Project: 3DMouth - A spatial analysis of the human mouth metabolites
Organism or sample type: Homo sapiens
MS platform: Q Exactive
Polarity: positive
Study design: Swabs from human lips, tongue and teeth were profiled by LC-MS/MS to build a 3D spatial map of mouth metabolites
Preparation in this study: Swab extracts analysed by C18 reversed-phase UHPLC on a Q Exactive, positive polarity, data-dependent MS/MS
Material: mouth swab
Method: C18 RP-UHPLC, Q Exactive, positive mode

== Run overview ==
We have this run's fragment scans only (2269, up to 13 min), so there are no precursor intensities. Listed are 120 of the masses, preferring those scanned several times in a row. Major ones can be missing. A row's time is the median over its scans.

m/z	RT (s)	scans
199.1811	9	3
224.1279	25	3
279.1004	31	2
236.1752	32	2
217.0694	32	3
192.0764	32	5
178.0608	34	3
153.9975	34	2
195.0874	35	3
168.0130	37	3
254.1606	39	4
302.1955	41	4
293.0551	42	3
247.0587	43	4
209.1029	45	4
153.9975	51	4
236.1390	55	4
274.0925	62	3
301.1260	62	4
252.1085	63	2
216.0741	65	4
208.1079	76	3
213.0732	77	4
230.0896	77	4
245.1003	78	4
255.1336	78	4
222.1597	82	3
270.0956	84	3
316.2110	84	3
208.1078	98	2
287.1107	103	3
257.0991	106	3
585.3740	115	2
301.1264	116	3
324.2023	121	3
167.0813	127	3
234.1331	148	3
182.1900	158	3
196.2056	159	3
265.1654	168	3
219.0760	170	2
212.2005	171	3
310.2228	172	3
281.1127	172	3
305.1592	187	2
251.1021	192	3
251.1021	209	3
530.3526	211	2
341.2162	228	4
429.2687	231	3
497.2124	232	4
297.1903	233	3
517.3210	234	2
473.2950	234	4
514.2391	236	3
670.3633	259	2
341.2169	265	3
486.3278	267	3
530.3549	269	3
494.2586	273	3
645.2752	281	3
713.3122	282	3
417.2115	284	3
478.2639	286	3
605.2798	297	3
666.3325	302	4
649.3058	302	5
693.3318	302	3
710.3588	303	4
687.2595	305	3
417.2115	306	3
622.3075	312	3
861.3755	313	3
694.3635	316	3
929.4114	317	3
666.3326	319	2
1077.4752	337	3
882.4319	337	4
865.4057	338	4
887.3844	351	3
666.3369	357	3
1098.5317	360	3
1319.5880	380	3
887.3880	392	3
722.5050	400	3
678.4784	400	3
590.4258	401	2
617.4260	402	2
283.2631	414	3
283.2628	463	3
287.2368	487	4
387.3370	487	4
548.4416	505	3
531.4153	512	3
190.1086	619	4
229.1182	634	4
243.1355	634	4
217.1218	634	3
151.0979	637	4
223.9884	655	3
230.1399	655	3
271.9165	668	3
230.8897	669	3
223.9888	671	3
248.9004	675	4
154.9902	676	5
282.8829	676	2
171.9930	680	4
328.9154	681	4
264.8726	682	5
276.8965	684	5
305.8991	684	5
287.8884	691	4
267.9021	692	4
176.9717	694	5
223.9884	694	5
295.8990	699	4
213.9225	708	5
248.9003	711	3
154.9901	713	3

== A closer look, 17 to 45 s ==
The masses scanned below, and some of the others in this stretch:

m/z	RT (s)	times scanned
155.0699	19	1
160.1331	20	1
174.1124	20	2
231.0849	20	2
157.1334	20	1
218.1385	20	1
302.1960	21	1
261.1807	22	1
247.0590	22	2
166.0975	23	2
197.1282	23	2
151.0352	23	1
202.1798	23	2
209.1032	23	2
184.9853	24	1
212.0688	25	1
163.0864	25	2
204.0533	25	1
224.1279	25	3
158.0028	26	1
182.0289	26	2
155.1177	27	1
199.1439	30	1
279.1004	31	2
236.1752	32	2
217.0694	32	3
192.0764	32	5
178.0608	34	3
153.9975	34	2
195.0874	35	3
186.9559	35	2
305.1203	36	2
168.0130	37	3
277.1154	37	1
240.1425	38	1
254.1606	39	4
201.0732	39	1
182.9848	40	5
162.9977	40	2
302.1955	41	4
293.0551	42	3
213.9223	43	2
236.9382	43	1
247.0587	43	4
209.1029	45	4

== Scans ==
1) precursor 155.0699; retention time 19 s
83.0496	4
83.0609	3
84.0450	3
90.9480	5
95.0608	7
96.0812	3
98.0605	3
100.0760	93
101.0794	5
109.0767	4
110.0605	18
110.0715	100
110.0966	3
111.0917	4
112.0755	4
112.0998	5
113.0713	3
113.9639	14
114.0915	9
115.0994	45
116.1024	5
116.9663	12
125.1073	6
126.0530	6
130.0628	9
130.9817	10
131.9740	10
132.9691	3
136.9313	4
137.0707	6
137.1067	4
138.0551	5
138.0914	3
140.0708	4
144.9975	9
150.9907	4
Best ion formula, uncertain: C8H11O3+. Possibly formed in the source.

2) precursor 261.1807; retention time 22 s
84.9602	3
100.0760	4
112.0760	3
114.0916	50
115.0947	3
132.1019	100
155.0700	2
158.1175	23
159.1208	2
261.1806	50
Best ion formula, uncertain: C12H25N2O4+. Estimated probability 0.85.
Peaks: m/z 100.0760 C5H10NO+; m/z 114.0916 C6H12NO+; m/z 132.1019 C6H14NO2+; m/z 158.1175 C8H16NO2+; m/z 261.1806 C12H25N2O4+ precursor

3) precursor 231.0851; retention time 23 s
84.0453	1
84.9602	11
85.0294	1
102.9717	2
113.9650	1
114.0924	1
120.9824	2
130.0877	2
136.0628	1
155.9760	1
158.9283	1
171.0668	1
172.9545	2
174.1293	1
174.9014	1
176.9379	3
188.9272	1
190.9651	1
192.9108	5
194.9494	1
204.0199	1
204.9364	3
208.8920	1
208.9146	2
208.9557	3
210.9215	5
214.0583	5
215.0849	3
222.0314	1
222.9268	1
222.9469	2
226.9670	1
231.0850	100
Composition C9H12N4NaO2+; not identified further. Another ion of the same compound would help confirm this.

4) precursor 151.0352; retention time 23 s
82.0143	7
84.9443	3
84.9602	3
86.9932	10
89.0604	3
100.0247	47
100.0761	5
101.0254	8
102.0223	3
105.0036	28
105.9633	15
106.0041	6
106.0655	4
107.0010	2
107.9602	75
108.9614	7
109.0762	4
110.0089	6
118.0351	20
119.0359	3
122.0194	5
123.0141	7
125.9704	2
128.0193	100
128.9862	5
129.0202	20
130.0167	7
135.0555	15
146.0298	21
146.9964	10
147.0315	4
Likely magnesium adduct ion: MgC5H7N2O2+. Estimated probability 0.79.

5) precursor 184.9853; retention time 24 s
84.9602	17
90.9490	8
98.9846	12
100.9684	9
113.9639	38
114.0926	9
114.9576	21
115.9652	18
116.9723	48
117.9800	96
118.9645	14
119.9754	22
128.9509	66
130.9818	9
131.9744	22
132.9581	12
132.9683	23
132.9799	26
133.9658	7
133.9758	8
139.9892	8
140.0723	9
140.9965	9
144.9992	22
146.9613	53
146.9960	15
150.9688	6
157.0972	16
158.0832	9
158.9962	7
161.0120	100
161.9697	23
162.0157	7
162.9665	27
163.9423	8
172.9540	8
Reads as inorganic or metal-containing ion. Estimated probability 0.80.

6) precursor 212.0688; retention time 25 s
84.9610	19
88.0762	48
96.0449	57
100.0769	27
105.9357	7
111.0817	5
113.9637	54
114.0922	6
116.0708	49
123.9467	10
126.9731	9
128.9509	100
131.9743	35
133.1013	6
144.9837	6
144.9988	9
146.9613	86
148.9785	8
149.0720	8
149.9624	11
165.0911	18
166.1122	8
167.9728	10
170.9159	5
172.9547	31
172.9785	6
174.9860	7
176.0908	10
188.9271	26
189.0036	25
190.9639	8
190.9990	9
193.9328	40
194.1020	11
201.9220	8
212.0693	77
Best ion formula, uncertain: C8H15KNO3+. Another ion of the same compound would help confirm this. Much of the strong signal is not assigned to this ion.

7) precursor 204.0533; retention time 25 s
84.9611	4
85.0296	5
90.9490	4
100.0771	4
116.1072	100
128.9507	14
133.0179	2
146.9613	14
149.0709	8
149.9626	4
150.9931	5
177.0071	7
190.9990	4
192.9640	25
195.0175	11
Best ion formula, uncertain: C8H11KN3O+. Another ion of the same compound would help confirm this. Much of the strong signal is not assigned to this ion.

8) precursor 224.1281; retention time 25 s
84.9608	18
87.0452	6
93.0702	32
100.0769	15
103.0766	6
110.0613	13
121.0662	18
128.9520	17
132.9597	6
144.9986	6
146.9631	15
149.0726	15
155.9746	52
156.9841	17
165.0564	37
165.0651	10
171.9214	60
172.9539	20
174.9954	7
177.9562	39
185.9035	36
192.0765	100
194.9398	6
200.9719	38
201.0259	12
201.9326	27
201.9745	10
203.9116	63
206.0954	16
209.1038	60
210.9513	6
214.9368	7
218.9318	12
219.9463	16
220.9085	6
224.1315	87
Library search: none. Formula: undetermined. Losses from the precursor: C3H9N to 165.0564. Small ions: 93.0702 C7H9+, 87.0452 C4H7O2+.

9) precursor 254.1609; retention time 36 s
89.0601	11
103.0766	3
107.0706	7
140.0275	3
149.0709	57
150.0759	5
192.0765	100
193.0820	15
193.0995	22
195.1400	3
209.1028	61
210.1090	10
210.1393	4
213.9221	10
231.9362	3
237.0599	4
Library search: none. Formula: undetermined. Losses from the precursor: C2H7N to 209.1028. Small ions: 107.0706 C4H11O3+, 89.0601 C4H9O2+.

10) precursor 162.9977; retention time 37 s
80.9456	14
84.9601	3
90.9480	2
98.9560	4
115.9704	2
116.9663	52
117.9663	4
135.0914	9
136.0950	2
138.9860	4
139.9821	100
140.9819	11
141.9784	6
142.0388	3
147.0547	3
Reads as inorganic or metal-containing ion. Estimated probability 0.80.

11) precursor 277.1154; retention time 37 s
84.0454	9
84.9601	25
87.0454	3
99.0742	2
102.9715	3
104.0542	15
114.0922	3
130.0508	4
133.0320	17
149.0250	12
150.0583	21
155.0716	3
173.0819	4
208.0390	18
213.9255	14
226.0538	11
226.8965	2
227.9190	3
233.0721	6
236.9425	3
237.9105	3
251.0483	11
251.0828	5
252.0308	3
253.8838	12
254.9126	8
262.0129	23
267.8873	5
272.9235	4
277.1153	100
Likely calcium adduct ion: CaC11H25O3S+. Estimated probability 0.57.

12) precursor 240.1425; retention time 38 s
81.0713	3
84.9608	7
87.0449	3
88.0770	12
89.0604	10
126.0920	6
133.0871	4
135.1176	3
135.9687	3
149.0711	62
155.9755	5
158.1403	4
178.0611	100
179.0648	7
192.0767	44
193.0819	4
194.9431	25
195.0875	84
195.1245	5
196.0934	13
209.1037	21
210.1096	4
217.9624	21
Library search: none. Formula: undetermined. Small ions: 89.0604 C4H9O2+, 88.0770 C4H10NO+.

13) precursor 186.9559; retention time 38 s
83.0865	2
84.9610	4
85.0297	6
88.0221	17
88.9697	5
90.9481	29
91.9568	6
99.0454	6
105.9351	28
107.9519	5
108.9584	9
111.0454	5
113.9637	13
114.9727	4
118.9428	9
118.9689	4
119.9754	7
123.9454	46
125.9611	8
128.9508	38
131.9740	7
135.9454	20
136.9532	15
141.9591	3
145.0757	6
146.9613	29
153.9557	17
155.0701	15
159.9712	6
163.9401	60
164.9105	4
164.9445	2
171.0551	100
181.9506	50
Reads as inorganic or metal-containing ion. Estimated probability 0.80.

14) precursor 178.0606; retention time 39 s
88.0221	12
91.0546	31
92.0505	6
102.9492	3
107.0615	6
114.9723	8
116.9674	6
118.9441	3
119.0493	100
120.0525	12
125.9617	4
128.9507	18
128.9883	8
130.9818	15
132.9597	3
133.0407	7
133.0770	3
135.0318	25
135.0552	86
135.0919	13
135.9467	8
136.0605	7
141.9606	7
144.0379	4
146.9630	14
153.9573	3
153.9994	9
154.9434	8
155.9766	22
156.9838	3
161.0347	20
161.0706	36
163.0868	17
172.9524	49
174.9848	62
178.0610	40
Composition C8H8N3O2+; not identified further.

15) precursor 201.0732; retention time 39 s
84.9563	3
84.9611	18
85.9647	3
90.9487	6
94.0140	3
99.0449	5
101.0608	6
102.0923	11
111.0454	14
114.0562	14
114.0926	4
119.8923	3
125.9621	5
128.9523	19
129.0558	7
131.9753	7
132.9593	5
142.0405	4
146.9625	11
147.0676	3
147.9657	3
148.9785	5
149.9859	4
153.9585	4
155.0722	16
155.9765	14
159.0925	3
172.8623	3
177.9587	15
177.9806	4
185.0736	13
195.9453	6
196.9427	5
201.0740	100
Likely calcium adduct ion: CaC9H18Cl+. Estimated probability 0.53.

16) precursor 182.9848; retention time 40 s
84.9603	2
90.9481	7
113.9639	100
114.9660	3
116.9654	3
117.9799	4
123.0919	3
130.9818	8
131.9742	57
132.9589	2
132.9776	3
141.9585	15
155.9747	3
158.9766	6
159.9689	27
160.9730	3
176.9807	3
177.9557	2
Reads as inorganic or metal-containing ion. Estimated probability 0.80.

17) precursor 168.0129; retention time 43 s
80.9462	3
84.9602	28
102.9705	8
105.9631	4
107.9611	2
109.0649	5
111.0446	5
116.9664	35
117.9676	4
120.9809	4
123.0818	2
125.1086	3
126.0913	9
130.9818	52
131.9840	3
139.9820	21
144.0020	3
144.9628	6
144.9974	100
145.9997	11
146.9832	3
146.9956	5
Reads as inorganic or metal-containing ion. A better scan would help confirm this. Estimated probability 0.78.

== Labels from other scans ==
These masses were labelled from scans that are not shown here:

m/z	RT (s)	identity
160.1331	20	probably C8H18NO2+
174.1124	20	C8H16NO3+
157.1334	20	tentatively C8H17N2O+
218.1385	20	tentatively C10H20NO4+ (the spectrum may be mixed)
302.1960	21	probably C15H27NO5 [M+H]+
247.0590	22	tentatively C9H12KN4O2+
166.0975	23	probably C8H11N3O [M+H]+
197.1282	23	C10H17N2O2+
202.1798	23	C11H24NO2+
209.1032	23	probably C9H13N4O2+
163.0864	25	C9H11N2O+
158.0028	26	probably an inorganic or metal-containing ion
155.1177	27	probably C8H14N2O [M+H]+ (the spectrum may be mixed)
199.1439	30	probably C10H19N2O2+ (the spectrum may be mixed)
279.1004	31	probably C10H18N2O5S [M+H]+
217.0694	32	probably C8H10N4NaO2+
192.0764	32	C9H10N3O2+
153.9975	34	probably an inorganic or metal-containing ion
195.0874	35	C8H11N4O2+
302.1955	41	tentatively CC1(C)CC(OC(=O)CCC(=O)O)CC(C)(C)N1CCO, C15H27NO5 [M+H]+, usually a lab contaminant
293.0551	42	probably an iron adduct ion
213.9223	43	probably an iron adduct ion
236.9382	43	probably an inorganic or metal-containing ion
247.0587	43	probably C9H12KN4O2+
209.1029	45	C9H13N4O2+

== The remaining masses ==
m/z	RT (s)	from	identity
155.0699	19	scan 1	tentatively C8H11O3+
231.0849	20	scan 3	probably C9H12N4NaO2+
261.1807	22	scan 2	tentatively C12H25N2O4+
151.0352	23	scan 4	probably a magnesium adduct ion
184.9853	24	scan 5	probably an inorganic or metal-containing ion
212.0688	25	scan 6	tentatively C8H15KNO3+ (the spectrum may be mixed)
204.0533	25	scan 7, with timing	probably [M+K]+ of the molecule that gives 166.0975 (C8H11N3O)
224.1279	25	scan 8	unlabelled
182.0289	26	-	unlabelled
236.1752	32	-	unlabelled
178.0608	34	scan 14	probably C8H8N3O2+
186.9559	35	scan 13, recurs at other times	probably an inorganic or metal-containing ion (perhaps background, or a peak's tail)
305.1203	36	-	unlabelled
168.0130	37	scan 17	probably an inorganic or metal-containing ion
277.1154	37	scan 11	probably a calcium adduct ion
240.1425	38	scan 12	unlabelled
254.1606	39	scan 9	unlabelled
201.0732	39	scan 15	probably a calcium adduct ion
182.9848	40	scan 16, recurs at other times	probably an inorganic or metal-containing ion (perhaps background, or a peak's tail)
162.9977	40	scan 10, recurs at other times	probably an inorganic or metal-containing ion (perhaps background, or a peak's tail)

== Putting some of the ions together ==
- At 23 s, 2 masses probably come from one molecule, C8H11N3O: 166.0975 [M+H]+ and 204.0533 [M+K]+.